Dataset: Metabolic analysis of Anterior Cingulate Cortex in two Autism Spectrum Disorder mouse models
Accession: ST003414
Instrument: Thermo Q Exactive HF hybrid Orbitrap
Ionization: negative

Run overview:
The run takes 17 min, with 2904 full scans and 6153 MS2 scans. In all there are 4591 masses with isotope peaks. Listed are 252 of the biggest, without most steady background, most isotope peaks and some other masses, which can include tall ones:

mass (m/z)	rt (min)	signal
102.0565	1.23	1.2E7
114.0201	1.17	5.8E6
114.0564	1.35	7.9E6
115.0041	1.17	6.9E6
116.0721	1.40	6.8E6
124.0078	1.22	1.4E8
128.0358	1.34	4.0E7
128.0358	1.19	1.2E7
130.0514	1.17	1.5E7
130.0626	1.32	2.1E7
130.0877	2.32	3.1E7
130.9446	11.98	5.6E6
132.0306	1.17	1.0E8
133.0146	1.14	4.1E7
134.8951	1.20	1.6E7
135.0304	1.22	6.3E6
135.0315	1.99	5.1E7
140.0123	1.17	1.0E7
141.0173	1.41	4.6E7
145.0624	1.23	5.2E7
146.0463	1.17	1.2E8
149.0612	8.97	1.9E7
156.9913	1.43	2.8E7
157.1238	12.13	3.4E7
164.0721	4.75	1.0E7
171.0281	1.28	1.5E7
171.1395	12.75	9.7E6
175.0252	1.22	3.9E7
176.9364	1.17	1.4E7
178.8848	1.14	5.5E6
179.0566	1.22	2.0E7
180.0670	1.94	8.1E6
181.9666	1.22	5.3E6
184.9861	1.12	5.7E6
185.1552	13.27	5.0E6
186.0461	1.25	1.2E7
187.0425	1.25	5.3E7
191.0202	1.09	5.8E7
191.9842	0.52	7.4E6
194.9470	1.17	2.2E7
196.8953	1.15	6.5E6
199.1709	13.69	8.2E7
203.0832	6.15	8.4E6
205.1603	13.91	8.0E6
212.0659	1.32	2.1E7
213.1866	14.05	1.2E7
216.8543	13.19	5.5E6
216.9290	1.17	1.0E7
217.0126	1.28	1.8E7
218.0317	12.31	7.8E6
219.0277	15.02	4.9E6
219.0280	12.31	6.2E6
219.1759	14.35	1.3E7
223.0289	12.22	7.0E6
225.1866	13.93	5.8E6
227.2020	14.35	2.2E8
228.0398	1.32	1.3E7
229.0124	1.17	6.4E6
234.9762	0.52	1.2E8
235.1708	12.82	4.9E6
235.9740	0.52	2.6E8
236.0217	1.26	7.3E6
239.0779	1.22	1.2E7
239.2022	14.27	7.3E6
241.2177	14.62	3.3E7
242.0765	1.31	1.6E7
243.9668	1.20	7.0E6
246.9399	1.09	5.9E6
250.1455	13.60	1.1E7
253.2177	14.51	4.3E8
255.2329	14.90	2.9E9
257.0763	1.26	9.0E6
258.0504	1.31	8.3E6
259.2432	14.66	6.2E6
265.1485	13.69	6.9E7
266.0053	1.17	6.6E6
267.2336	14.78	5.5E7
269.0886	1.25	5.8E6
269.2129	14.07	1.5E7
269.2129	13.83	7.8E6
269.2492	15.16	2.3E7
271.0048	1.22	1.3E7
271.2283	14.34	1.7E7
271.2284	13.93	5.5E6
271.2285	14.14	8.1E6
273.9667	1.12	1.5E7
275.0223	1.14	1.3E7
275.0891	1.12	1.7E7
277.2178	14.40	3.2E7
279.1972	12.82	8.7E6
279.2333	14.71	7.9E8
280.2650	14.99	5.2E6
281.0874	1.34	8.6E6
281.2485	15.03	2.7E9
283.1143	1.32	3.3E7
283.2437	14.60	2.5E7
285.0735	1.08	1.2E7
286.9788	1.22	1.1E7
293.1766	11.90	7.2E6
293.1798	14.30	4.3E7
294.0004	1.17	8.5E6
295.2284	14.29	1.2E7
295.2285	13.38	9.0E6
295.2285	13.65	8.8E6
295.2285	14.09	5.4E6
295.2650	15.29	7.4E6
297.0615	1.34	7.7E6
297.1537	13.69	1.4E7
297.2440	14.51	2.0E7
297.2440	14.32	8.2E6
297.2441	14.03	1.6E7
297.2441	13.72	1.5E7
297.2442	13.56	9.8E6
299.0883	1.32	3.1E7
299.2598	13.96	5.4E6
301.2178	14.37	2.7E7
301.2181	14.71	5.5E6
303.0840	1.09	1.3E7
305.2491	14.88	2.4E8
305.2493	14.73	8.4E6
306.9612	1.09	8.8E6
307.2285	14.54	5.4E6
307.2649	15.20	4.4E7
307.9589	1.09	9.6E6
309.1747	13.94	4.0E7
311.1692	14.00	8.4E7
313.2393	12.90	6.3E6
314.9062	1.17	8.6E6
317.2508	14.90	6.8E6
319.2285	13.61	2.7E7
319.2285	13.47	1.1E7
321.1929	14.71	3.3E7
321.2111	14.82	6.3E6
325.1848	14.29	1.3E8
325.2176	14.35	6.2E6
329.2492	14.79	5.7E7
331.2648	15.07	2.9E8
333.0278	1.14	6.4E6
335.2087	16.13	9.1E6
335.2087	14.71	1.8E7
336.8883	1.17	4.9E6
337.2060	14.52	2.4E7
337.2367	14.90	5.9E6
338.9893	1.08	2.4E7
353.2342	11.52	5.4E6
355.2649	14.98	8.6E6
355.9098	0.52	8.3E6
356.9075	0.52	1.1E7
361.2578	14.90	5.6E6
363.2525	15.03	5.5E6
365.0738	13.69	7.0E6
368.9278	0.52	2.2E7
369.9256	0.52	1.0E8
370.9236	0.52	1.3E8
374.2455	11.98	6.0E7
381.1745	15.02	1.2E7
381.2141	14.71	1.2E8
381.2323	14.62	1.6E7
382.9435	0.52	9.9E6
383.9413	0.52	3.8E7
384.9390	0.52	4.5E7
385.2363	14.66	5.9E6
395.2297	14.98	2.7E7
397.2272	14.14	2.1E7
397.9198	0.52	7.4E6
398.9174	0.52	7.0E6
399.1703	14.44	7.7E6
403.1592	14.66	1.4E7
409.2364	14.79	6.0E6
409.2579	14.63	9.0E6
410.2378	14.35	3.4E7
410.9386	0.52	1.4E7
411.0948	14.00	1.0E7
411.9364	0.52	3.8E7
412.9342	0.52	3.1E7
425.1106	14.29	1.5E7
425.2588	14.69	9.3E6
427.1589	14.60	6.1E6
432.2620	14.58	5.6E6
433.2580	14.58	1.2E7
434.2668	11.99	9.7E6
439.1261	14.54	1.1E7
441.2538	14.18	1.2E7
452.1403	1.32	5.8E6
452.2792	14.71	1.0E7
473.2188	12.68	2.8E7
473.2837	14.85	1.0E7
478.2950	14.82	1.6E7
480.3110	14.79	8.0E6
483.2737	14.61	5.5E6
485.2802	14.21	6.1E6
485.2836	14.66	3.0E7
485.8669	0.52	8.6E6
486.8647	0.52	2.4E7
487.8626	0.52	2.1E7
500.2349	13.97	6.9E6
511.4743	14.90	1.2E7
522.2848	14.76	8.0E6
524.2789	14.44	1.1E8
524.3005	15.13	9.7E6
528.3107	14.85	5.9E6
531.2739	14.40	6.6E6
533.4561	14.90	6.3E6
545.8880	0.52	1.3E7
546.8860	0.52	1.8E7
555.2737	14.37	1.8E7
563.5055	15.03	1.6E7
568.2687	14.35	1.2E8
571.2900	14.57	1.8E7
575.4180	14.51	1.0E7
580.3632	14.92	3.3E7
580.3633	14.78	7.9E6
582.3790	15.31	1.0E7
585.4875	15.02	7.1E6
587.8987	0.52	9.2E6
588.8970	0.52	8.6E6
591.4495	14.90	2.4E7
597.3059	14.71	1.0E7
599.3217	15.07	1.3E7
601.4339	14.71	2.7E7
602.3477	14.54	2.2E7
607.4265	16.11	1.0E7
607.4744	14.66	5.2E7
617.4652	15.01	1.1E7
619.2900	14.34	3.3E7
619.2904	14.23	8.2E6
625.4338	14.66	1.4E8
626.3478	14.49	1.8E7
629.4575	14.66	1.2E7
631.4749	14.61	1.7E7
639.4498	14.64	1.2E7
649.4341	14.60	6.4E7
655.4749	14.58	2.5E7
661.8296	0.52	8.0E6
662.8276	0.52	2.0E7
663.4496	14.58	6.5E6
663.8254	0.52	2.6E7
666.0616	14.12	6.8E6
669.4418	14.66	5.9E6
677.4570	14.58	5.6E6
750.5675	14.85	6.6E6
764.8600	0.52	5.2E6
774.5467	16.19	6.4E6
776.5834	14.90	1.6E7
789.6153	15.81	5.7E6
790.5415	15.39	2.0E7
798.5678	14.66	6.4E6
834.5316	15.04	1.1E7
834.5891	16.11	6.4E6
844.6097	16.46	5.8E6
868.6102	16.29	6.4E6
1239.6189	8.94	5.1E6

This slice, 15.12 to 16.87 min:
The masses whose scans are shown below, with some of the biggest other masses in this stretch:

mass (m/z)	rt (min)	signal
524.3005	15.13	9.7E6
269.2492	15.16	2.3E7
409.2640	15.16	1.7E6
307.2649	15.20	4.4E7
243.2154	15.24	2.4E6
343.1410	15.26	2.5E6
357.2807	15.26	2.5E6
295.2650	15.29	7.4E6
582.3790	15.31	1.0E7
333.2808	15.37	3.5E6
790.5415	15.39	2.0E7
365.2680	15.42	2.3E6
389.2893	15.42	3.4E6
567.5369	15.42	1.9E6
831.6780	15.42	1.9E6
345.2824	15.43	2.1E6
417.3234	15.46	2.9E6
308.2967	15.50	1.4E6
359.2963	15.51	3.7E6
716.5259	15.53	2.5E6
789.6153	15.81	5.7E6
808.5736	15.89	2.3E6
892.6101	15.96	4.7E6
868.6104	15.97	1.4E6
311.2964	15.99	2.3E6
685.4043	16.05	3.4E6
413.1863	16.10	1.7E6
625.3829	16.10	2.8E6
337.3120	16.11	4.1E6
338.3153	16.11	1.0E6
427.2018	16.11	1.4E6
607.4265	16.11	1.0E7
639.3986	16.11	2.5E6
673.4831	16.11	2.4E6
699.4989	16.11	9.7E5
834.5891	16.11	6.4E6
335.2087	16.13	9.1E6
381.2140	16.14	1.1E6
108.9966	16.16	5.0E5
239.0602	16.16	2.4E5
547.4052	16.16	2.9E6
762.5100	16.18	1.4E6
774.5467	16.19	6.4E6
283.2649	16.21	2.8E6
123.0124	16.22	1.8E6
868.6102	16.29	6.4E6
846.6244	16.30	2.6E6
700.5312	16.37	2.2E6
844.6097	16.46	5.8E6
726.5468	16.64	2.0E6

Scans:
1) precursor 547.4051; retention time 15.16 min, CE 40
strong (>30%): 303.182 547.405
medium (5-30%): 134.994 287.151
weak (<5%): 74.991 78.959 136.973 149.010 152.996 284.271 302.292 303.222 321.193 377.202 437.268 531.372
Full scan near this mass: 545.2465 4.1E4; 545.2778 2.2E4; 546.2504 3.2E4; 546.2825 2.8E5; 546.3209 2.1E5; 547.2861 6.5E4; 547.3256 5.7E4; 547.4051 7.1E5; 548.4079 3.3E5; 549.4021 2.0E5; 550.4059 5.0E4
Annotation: Tentative formulas, best first: C30H59O6S-, score 0.32. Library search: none.

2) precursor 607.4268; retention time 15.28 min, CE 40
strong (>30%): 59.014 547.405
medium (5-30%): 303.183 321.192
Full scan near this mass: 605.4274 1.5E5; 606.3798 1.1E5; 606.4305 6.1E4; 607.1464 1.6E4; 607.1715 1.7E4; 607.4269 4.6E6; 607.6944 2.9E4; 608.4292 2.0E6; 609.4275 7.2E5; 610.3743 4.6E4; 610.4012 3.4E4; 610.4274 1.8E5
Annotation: Losses from the precursor: C2H4O2 to 547.405. Tentative formulas, best first: C32H65O6P2-, score 0.62; C32H63O8S-, score 0.13. Top candidate: [M-H]- of C32H66O6P2. Assuming C32H65O6P2-: fragment formulas: 547.405 C30H61O4P2-, 59.014 C2H3O2-. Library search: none.

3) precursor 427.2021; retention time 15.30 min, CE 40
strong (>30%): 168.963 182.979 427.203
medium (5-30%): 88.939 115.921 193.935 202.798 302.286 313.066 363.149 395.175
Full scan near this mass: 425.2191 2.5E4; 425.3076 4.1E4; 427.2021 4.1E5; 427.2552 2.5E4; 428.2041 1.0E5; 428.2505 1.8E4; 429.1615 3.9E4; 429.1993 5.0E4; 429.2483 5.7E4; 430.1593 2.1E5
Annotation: Losses from the precursor: CH4O to 395.175. Tentative formulas, best first: C18H35O9S-, score 0.14. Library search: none.

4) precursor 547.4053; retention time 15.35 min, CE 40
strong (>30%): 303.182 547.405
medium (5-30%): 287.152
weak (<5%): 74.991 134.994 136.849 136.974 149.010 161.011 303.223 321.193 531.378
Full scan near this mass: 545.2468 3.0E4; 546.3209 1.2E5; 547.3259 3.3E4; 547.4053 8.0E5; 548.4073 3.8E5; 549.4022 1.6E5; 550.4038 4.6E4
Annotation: Tentative formulas, best first: C30H59O6S-, score 0.38. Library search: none.

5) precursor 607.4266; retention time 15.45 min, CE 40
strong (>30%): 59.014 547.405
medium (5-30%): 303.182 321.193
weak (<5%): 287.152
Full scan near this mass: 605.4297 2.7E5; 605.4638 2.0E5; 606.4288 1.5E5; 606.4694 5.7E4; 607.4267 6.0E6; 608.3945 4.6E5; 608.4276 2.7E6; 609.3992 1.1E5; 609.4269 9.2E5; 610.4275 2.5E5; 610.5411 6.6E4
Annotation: Losses from the precursor: C2H4O2 to 547.405. No confident formula. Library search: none.

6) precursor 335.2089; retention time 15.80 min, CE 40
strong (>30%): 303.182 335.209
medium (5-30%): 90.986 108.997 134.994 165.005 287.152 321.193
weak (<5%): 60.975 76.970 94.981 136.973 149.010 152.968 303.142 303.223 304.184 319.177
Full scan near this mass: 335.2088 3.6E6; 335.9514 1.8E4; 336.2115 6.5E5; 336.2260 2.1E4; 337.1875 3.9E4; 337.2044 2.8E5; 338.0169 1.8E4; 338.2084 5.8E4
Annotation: Losses from the precursor: CH4O to 303.182. Tentative formulas, best first: C16H31O7-, score 0.79. Assuming C16H31O7-: fragments: 321.193 C15H29O7-, 319.177 C15H27O7-, 303.182 C15H27O6-, 165.005 C4H5O7-, 149.010 C4H5O6-, 134.994 C3H3O6-. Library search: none.

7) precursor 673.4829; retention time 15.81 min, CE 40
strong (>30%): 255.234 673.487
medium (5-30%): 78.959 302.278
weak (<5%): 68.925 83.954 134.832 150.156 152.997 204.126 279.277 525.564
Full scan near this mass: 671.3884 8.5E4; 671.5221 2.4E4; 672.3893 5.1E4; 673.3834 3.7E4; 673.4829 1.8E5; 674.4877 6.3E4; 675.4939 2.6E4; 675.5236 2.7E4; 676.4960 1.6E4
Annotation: Ion formula C37H70O8P-; adduct and structure open. A better scan would help confirm this. Confidence 0.95.
Peak assignments:
78.959 O3P-
255.234 C16H31O2-
673.487 C37H70O8P- precursor

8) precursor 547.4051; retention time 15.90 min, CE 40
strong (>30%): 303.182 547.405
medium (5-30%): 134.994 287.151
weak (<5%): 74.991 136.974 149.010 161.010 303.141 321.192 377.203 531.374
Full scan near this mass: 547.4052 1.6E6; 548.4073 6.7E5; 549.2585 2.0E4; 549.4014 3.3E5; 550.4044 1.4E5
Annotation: Tentative formulas, best first: C30H59O6S-, score 0.58. Top candidate: [M-H]- of C30H60O6S. Assuming C30H59O6S-: assigned product ions: 531.374 C29H55O6S-, 303.182 C15H27O6-, 287.151 C14H23O6-, 134.994 C3H3O6-. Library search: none.

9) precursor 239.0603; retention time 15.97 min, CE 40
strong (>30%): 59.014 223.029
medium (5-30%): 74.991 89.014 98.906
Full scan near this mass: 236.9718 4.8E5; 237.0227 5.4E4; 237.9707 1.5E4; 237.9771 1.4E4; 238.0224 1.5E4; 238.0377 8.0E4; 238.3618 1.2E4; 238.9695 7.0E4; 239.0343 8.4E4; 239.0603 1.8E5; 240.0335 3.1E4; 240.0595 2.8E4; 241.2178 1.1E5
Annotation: Tentative composition C8H15O6S-. Confidence 0.66.
Peak assignments:
59.014 C2H3O2- loss of C6H12O4S
74.991 C2H3OS- loss of C6H12O5
223.029 C7H11O6S- loss of CH4

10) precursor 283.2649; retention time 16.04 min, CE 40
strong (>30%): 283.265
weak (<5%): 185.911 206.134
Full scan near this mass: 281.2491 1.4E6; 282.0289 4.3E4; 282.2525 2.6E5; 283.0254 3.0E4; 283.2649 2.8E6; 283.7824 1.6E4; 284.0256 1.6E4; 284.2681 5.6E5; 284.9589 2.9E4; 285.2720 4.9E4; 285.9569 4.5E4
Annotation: Tentative composition C18H35O2-. A better scan would help confirm this.

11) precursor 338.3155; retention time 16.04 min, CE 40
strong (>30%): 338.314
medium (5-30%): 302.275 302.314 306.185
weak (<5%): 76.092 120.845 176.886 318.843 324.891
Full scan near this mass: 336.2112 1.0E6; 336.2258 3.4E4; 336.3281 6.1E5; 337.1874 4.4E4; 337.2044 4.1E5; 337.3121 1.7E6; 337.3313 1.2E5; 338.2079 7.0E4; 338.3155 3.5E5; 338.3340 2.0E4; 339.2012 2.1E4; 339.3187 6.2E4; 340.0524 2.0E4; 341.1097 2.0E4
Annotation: Tentative composition C22H41O2-. What was isolated is the M+1 isotope of that ion.

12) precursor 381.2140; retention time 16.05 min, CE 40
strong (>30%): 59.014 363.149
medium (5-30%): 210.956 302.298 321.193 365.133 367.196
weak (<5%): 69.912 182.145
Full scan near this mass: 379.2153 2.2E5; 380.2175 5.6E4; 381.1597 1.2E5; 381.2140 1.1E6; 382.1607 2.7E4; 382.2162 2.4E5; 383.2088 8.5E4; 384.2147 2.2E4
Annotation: Losses from the precursor: C2H4O2 to 321.193. No confident formula. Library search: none.

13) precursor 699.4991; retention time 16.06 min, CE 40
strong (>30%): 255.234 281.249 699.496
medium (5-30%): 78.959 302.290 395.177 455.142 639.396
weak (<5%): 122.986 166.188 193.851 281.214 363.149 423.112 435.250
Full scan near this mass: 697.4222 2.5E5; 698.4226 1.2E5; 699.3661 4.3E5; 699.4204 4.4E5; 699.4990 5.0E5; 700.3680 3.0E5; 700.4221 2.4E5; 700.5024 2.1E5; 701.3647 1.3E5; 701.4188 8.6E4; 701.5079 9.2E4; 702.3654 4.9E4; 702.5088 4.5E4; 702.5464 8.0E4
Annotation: Likely formula C39H73O8P ([M-H]-, ion C39H72O8P-). Confidence 0.93. Likely class: Glycerophospholipids.
Peak assignments:
78.959 O3P-
255.234 C16H31O2-
281.214 C17H29O3-
281.249 C18H33O2-
699.496 C39H72O8P- precursor

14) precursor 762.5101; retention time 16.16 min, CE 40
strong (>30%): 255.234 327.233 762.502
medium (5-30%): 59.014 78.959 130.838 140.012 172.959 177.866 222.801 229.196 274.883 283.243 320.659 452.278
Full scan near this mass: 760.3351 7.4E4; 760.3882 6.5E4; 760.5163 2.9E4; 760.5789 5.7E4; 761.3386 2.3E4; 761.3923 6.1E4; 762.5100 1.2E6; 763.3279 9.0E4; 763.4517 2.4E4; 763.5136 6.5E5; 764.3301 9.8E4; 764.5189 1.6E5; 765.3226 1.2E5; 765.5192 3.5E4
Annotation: The fragments point to phosphatidylethanolamine: PE 16:0_22:6, C43H74NO8P, [M-H]-.
Peak assignments:
59.014 C2H3O2-
78.959 O3P-
140.012 C2H7NO4P-
229.196 C17H25-
255.234 C16H31O2-
327.233 C22H31O2-
762.502 C43H73NO8P- precursor

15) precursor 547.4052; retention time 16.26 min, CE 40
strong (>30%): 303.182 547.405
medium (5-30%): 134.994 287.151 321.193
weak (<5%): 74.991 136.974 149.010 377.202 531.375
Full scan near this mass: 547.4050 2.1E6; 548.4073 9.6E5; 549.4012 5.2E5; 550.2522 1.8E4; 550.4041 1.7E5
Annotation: Formula only (level 4): ion C30H59O6S-; adduct uncertain.
Peak assignments:
134.994 C3H3O6-
149.010 C4H5O6-
287.151 C14H23O6-
303.182 C15H27O6-
531.375 C29H55O6S- loss of CH4
547.405 C30H59O6S- precursor

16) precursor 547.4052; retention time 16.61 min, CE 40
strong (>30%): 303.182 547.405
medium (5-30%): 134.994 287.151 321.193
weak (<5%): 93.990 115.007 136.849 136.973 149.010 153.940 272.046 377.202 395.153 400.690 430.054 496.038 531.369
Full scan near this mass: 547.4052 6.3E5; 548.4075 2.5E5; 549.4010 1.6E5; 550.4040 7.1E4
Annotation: Tentative formulas, best first: C30H59O6S-, score 0.32. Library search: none.

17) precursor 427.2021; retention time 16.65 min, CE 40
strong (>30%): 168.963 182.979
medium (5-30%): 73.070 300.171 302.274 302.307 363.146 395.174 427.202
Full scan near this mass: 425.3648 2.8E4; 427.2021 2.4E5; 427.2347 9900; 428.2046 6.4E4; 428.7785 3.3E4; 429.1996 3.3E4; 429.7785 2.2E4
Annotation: Tentative formulas, best first: C18H35O9S-, score 0.14. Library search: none.

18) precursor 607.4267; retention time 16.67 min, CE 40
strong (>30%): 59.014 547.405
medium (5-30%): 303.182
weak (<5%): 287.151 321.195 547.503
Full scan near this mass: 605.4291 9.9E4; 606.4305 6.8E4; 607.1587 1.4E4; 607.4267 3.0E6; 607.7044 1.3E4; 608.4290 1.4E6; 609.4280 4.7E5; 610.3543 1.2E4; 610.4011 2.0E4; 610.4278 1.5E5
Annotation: Losses from the precursor: C2H4O2 to 547.405. No confident formula. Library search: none.

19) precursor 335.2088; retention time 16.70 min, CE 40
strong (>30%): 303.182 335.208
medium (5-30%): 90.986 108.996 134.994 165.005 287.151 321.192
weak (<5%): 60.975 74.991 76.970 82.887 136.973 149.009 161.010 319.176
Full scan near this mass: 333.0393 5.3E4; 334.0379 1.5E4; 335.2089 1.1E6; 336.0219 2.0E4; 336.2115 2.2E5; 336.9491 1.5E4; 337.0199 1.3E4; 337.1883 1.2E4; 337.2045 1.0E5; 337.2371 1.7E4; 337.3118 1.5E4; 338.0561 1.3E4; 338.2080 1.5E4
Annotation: Losses from the precursor: CH4O to 303.182. Tentative formulas, best first: C16H31O7-, score 0.80. Top candidate: [M-H]- of C16H32O7. Assuming C16H31O7-: assigned product ions: 321.192 C15H29O7-, 319.176 C15H27O7-, 303.182 C15H27O6-, 287.151 C14H23O6-, 165.005 C4H5O7-, 149.009 C4H5O6-, 134.994 C3H3O6-. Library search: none.

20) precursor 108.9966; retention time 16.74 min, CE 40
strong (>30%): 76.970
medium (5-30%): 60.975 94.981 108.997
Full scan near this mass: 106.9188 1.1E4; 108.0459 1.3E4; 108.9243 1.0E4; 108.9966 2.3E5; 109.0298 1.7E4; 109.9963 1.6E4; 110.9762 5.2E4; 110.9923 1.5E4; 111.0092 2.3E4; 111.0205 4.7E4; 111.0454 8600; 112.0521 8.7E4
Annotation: Likely formula C2H6O3S ([M-H]-, ion C2H5O3S-). A better scan would help confirm this. Confidence 0.81.
Peak assignments:
60.975 CHOS- loss of CH4O2
76.970 CHO2S- loss of CH4O
94.981 CH3O3S- loss of CH2
108.997 C2H5O3S- precursor
Ranked candidates for C2H6O3S [M-H]-:
C=S(=O)(O)OC, p=0.18
Methyl methanesulfonate, COS(C)(=O)=O, p=0.04
something else, p=0.78

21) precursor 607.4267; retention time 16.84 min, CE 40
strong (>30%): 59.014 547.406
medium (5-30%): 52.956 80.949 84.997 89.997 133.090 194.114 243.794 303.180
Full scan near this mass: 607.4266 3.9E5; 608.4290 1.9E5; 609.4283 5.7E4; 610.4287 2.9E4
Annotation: Losses from the precursor: C2H4O2 to 547.406. No confident formula. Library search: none.

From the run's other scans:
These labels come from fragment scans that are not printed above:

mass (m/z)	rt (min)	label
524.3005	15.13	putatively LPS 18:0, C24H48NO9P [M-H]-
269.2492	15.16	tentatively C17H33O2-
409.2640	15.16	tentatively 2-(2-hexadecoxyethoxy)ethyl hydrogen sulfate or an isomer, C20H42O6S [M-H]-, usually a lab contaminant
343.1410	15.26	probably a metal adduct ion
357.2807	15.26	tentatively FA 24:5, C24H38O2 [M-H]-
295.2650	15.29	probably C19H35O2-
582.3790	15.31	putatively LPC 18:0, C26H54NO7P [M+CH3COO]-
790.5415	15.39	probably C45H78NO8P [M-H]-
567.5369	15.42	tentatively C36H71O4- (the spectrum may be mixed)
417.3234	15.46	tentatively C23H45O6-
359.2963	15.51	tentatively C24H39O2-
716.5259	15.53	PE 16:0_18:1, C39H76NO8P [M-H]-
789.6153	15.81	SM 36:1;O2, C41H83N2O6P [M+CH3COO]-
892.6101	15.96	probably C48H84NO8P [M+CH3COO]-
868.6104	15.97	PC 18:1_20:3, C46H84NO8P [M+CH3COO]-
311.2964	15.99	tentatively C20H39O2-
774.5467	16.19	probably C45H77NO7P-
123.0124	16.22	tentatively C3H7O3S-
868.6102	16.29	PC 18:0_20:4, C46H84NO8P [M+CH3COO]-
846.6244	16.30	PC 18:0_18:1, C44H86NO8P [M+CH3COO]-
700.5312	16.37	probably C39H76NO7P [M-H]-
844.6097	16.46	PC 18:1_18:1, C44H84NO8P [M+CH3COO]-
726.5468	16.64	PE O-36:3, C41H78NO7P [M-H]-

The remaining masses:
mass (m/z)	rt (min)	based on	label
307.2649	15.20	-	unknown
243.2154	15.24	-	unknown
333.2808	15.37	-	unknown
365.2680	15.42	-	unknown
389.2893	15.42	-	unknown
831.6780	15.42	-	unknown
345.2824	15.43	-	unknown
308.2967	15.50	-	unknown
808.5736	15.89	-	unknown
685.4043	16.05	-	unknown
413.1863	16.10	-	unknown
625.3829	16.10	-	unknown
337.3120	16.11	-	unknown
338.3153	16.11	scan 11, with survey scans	probably an isotope peak of 337.3120
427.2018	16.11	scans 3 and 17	unknown
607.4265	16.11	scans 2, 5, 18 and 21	unknown
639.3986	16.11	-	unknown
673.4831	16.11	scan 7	probably C37H70O8P-
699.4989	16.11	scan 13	probably C39H73O8P [M-H]-
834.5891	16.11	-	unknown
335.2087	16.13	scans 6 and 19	unknown
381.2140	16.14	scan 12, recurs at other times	unknown (perhaps background, or a peak's tail)
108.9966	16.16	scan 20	probably C2H6O3S [M-H]-
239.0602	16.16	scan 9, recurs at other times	tentatively C8H15O6S- (perhaps background, or a peak's tail)
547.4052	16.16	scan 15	C30H59O6S-
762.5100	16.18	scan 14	PE 16:0_22:6, C43H74NO8P [M-H]-
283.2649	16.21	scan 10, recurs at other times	tentatively C18H35O2- (perhaps background, or a peak's tail)